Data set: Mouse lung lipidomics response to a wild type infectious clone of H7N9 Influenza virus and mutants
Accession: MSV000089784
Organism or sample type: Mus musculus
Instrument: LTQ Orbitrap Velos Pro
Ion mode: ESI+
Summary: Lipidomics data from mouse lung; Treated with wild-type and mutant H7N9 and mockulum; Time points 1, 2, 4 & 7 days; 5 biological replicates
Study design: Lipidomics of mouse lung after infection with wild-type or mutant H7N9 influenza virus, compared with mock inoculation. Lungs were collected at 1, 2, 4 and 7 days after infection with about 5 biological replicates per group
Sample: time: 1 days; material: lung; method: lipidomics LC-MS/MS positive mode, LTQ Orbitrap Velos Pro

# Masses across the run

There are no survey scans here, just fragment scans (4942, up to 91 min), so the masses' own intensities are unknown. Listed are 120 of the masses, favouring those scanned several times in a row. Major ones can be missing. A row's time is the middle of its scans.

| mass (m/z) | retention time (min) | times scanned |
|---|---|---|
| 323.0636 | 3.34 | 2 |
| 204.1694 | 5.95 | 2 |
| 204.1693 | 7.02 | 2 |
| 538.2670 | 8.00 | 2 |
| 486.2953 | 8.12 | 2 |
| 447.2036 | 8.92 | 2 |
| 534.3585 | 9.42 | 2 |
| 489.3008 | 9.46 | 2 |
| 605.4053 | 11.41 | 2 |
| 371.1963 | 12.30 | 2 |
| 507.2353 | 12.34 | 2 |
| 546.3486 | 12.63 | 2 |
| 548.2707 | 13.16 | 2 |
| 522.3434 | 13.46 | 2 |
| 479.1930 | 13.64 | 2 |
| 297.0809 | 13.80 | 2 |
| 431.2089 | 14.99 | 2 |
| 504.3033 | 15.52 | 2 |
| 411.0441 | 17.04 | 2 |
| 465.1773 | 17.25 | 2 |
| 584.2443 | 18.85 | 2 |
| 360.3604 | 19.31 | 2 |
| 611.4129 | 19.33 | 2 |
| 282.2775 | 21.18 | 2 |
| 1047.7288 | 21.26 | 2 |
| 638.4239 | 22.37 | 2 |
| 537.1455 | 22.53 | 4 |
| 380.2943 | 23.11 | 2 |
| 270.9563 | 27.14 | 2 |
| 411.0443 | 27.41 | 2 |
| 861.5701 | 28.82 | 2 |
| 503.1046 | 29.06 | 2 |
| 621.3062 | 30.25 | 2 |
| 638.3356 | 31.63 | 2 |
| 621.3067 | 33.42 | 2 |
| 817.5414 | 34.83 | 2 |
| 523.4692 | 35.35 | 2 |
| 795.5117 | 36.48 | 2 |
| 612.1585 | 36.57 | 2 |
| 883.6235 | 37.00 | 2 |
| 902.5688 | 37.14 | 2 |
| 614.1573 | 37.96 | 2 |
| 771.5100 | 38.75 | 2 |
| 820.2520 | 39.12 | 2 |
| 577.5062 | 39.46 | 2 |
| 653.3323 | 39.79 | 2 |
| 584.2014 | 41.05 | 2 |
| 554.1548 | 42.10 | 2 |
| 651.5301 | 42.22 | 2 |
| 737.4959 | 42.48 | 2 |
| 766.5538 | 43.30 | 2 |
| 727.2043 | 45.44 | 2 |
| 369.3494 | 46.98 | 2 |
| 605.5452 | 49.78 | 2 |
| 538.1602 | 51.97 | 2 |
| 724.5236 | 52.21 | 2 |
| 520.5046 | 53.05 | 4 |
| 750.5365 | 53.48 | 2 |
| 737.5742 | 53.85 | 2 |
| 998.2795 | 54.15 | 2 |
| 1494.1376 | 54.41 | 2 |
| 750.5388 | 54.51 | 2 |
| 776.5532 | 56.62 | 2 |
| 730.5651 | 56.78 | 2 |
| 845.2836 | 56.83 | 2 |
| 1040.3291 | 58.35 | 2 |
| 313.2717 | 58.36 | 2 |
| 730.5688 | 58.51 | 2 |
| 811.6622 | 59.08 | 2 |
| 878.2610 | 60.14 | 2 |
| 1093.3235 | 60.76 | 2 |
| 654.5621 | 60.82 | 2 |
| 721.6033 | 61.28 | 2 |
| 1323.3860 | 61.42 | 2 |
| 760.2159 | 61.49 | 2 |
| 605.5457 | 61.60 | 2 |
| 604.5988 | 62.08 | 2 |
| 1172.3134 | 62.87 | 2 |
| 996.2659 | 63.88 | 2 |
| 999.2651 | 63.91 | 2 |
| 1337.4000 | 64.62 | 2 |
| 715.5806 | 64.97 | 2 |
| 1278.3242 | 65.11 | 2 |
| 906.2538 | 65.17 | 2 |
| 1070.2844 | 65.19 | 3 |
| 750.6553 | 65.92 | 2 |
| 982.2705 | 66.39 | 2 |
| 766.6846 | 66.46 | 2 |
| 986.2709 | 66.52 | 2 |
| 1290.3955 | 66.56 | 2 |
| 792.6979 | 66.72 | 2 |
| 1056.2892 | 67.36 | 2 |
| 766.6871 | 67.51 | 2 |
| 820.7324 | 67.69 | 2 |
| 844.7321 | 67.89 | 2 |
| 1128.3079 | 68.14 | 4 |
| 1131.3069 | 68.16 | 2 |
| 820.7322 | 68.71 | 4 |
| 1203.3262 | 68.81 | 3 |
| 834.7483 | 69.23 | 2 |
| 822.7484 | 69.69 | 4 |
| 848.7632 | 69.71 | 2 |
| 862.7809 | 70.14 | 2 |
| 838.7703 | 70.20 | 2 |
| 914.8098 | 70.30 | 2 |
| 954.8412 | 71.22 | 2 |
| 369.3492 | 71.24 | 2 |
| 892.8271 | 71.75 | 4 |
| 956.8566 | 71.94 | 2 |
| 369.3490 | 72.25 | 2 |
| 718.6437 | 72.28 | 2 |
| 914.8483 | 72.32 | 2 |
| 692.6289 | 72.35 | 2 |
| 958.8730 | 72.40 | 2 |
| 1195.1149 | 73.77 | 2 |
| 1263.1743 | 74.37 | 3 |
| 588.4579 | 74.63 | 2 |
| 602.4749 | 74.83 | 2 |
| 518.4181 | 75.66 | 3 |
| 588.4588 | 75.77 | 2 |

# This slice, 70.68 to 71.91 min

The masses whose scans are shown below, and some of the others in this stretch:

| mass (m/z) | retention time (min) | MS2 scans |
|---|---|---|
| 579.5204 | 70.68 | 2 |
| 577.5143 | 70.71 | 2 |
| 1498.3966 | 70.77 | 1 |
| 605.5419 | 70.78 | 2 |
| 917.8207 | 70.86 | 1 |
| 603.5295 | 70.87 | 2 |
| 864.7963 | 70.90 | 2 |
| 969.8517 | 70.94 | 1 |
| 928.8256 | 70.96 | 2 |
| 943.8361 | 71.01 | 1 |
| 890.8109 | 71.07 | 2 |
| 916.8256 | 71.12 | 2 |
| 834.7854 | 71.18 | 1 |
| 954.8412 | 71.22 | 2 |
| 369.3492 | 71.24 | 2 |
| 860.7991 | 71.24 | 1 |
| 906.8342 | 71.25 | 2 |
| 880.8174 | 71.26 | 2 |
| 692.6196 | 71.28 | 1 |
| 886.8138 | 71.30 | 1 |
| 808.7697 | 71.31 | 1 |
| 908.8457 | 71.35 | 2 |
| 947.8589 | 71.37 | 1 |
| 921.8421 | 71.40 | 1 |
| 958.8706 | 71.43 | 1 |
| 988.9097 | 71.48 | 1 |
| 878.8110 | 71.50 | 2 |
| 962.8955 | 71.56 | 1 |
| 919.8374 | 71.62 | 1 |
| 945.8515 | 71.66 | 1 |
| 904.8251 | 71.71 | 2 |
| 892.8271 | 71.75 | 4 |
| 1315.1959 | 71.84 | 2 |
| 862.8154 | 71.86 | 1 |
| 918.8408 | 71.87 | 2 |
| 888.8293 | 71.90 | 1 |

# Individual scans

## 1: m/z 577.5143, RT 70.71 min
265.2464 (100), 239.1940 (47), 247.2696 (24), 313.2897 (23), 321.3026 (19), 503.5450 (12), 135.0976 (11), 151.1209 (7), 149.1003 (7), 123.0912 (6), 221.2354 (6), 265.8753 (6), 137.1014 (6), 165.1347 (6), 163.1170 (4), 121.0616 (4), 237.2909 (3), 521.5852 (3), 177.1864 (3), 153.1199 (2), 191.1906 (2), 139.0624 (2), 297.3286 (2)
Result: Ion formula C37H69O4+; adduct and structure open. This scan alone may not settle the call.

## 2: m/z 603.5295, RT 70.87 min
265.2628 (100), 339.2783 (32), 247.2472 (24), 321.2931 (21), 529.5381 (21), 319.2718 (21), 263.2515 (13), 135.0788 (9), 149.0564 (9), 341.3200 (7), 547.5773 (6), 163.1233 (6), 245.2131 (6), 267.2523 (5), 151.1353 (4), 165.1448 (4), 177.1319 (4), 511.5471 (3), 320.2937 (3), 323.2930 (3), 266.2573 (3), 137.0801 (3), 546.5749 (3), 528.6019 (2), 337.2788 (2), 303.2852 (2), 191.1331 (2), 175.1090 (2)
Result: Ion formula C39H71O4+; adduct and structure open. This scan alone may not settle the call. Some main peaks are unassigned, so the spectrum may be mixed.

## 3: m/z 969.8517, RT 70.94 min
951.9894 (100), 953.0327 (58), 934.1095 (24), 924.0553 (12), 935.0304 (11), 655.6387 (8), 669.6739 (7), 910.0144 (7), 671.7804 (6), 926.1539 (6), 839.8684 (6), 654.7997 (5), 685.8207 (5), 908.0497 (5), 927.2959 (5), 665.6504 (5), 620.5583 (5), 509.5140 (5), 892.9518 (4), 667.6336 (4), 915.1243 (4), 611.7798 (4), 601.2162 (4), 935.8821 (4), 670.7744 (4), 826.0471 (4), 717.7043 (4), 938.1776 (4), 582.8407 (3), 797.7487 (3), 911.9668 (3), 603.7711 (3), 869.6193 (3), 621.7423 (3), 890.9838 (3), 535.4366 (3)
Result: Ion formula C61H113N2O6+; adduct and structure open. Another ion of the same compound would help confirm this. Some main peaks are unassigned, so the spectrum may be mixed.

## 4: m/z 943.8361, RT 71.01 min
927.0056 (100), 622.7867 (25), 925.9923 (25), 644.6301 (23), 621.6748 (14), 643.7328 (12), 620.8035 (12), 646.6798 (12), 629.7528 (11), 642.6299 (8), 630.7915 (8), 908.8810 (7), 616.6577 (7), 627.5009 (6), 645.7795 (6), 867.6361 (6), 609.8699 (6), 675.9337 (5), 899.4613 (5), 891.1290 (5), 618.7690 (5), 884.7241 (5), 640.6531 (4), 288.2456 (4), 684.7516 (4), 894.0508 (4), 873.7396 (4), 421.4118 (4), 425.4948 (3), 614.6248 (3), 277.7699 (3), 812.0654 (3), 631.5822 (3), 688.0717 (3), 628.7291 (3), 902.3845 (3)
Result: Best ion formula, uncertain: C59H111N2O6+. Another ion of the same compound would help confirm this.

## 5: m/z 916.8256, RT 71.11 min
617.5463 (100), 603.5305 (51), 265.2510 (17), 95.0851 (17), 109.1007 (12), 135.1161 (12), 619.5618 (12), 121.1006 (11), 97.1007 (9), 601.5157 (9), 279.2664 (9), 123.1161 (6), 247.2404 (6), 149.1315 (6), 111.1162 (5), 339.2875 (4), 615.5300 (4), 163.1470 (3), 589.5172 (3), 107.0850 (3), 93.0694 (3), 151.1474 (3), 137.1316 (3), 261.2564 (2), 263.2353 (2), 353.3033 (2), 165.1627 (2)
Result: Lipid: TG 55:3 (C58H106O6, [M+NH4]+).
Peak formulas, by exact mass:
  619.5618 C40H75O4+
  617.5463 C40H73O4+
  615.5300 C40H71O4+
  603.5305 C39H71O4+
  601.5157 C39H69O4+
  339.2875 C21H39O3+
  279.2664 C19H35O+
  265.2510 C18H33O+
  247.2404 C18H31+
  149.1315 C11H17+
  135.1161 C10H15+
  123.1161 C9H15+
  121.1006 C9H13+
  111.1162 C8H15+
  109.1007 C8H13+
  97.1007 C7H13+
  95.0851 C7H11+

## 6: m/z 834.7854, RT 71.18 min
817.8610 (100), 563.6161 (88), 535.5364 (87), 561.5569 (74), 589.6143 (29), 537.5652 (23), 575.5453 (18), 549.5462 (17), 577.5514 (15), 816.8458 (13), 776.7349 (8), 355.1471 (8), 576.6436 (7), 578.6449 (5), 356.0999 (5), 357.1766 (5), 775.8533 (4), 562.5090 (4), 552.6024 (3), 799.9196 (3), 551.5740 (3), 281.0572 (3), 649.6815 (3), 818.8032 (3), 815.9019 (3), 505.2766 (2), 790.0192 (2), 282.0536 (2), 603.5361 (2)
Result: Best ion formula, uncertain: C53H104NO5+.

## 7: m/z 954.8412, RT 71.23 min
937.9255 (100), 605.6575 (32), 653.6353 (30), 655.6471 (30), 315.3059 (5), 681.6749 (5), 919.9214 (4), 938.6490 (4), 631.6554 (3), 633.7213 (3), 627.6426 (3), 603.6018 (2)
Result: Best ion formula, uncertain: C61H112NO6+. Some main peaks are unassigned, so the spectrum may be mixed.

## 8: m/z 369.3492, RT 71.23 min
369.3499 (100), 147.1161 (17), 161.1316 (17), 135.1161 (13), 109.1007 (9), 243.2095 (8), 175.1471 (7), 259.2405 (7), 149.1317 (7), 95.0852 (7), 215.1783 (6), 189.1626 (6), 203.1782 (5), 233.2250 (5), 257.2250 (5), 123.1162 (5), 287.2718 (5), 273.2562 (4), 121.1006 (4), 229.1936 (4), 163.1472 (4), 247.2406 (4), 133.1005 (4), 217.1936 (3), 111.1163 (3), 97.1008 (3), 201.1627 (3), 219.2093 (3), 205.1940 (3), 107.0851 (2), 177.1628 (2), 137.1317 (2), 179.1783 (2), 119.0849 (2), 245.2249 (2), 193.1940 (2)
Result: Ion formula C27H45+; adduct and structure open. Confidence 1.00. Class: Steroids and steroid derivatives.
Peak formulas, by exact mass:
  369.3499 C27H45+ precursor
  287.2718 C21H35+ loss of C6H10
  273.2562 C20H33+ loss of C7H12
  259.2405 C19H31+
  257.2250 C19H29+
  247.2406 C18H31+
  245.2249 C18H29+
  243.2095 C18H27+
  233.2250 C17H29+
  229.1936 C17H25+
  219.2093 C16H27+
  217.1936 C16H25+
  215.1783 C16H23+
  205.1940 C15H25+
  203.1782 C15H23+
  201.1627 C15H21+
  193.1940 C14H25+
  189.1626 C14H21+
  179.1783 C13H23+
  177.1628 C13H21+
  175.1471 C13H19+
  163.1472 C12H19+
  161.1316 C12H17+
  149.1317 C11H17+
  147.1161 C11H15+
  137.1317 C10H17+
  135.1161 C10H15+
  133.1005 C10H13+
  123.1162 C9H15+
  121.1006 C9H13+
  119.0849 C9H11+
  111.1163 C8H15+
  109.1007 C8H13+
  107.0851 C8H11+
  97.1008 C7H13+
  95.0852 C7H11+

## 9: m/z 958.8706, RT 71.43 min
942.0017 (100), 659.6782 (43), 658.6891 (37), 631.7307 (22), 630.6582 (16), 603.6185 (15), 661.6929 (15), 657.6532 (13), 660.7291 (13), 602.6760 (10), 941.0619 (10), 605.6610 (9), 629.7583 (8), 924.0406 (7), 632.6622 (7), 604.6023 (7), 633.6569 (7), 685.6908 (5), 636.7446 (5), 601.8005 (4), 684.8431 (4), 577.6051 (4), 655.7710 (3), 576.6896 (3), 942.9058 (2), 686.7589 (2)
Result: Best ion formula, uncertain: C61H116NO6+.

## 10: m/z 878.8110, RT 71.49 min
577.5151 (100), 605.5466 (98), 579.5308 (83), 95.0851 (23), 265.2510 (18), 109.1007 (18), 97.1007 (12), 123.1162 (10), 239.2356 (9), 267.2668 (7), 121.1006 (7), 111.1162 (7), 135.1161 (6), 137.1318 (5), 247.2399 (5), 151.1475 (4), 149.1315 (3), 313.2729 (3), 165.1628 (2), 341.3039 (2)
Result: Level 3: TG 52:1 | C55H104O6 | [M+NH4]+. Only the total of carbons and double bonds is known.
Peak formulas, by exact mass:
  605.5466 C39H73O4+
  579.5308 C37H71O4+
  577.5151 C37H69O4+
  267.2668 C18H35O+
  265.2510 C18H33O+
  247.2399 C18H31+
  239.2356 C16H31O+
  137.1318 C10H17+
  135.1161 C10H15+
  123.1162 C9H15+
  121.1006 C9H13+
  111.1162 C8H15+
  109.1007 C8H13+
  97.1007 C7H13+
  95.0851 C7H11+

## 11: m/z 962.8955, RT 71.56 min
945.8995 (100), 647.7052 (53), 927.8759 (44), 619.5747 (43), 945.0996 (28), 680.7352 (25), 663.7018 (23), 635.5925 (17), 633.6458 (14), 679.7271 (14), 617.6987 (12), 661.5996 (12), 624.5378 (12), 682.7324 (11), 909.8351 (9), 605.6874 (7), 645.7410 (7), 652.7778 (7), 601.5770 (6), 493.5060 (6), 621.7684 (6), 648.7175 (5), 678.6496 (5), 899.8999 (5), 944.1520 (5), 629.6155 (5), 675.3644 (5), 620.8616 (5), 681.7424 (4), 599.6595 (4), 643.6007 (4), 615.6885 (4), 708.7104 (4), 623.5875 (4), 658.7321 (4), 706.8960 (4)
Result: Best ion formula, uncertain: C61H118NO6+. The selected precursor is its M+2 isotope peak.

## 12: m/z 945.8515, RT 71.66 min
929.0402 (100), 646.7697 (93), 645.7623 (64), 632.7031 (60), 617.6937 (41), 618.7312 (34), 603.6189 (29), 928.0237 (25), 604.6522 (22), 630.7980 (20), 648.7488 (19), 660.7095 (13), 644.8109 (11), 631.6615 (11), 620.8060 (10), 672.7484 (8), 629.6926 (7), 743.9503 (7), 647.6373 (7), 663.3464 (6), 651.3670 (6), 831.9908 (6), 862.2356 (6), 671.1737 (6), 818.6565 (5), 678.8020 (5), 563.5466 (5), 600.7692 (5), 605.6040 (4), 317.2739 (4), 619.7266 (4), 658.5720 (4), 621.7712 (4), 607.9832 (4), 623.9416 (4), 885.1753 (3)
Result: Ion formula C59H113N2O6+; adduct and structure open. Another ion of the same compound would help confirm this.

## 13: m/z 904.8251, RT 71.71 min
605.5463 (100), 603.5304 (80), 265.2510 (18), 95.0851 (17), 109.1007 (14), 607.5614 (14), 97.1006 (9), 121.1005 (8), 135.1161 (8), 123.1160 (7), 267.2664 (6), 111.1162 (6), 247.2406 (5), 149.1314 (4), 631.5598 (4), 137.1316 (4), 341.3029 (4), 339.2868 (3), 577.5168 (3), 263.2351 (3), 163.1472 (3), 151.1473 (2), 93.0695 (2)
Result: triacylglycerol; TG 54:2; C57H106O6; [M+NH4]+.
Peak formulas, by exact mass:
  607.5614 C39H75O4+
  605.5463 C39H73O4+
  603.5304 C39H71O4+
  267.2664 C18H35O+
  265.2510 C18H33O+
  247.2406 C18H31+
  149.1314 C11H17+
  135.1161 C10H15+
  123.1160 C9H15+
  121.1005 C9H13+
  111.1162 C8H15+
  109.1007 C8H13+
  97.1006 C7H13+
  95.0851 C7H11+

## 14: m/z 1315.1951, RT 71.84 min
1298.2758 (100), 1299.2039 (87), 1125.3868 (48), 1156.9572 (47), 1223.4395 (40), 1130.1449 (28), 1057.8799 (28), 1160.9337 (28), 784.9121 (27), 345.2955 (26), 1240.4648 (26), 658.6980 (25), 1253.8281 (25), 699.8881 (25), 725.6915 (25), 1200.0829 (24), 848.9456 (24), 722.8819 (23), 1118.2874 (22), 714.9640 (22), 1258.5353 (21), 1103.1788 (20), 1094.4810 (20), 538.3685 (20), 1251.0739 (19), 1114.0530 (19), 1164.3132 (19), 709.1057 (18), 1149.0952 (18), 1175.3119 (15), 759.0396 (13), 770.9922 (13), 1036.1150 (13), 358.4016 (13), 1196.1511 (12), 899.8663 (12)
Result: Best ion formula, uncertain: C90H156NO4+. Another ion of the same compound would help confirm this. Some main peaks are unassigned, so the spectrum may be mixed.

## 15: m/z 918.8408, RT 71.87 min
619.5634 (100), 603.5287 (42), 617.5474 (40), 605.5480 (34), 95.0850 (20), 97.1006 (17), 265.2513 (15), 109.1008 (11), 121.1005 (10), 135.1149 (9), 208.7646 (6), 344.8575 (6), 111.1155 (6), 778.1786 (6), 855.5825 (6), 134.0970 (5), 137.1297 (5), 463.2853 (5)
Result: [M+NH4]+ of TG 55:2, C58H108O6 (rule-based lipid annotation).
Peak formulas, by exact mass:
  619.5634 C40H75O4+
  617.5474 C40H73O4+
  605.5480 C39H73O4+
  265.2513 C18H33O+
  121.1005 C9H13+
  111.1155 C8H15+
  109.1008 C8H13+
  97.1006 C7H13+
  95.0850 C7H11+

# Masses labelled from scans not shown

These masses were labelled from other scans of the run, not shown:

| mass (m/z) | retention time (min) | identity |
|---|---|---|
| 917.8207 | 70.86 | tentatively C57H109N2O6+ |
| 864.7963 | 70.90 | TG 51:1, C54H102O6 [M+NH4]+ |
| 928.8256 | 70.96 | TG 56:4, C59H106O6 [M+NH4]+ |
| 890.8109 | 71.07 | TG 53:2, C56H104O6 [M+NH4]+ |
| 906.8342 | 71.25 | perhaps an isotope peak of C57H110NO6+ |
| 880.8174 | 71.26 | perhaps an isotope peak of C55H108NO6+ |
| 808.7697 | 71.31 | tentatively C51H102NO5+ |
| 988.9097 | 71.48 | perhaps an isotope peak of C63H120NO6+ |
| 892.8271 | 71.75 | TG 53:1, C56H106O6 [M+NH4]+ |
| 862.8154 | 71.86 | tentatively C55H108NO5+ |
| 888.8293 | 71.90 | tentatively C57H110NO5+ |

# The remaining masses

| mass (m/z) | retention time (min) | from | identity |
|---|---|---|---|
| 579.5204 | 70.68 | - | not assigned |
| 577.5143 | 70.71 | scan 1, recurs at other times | probably C37H69O4+ (perhaps background, or a peak's tail) |
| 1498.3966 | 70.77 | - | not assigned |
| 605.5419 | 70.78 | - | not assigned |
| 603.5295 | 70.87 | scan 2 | probably C39H71O4+ (the spectrum may be mixed) |
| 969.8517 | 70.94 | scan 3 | probably C61H113N2O6+ (the spectrum may be mixed) |
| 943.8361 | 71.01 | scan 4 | tentatively C59H111N2O6+ |
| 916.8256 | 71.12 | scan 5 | TG 55:3, C58H106O6 [M+NH4]+ |
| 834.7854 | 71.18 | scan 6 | tentatively C53H104NO5+ |
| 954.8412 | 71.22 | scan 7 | tentatively C61H112NO6+ (the spectrum may be mixed) |
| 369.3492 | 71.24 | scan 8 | C27H45+ |
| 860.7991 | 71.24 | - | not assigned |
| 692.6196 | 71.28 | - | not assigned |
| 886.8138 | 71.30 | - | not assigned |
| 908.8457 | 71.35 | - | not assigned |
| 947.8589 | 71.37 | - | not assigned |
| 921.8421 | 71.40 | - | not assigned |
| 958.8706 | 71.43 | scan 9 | tentatively C61H116NO6+ |
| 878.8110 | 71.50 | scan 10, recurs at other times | TG 52:1, C55H104O6 [M+NH4]+ (perhaps background, or a peak's tail) |
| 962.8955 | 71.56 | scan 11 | perhaps an isotope peak of C61H118NO6+ |
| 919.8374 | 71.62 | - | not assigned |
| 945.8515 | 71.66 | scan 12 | probably C59H113N2O6+ |
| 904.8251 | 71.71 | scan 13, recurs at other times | TG 54:2, C57H106O6 [M+NH4]+ (perhaps background, or a peak's tail) |
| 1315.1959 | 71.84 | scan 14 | tentatively C90H156NO4+ (the spectrum may be mixed) |
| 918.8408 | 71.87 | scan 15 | TG 55:2, C58H108O6 [M+NH4]+ |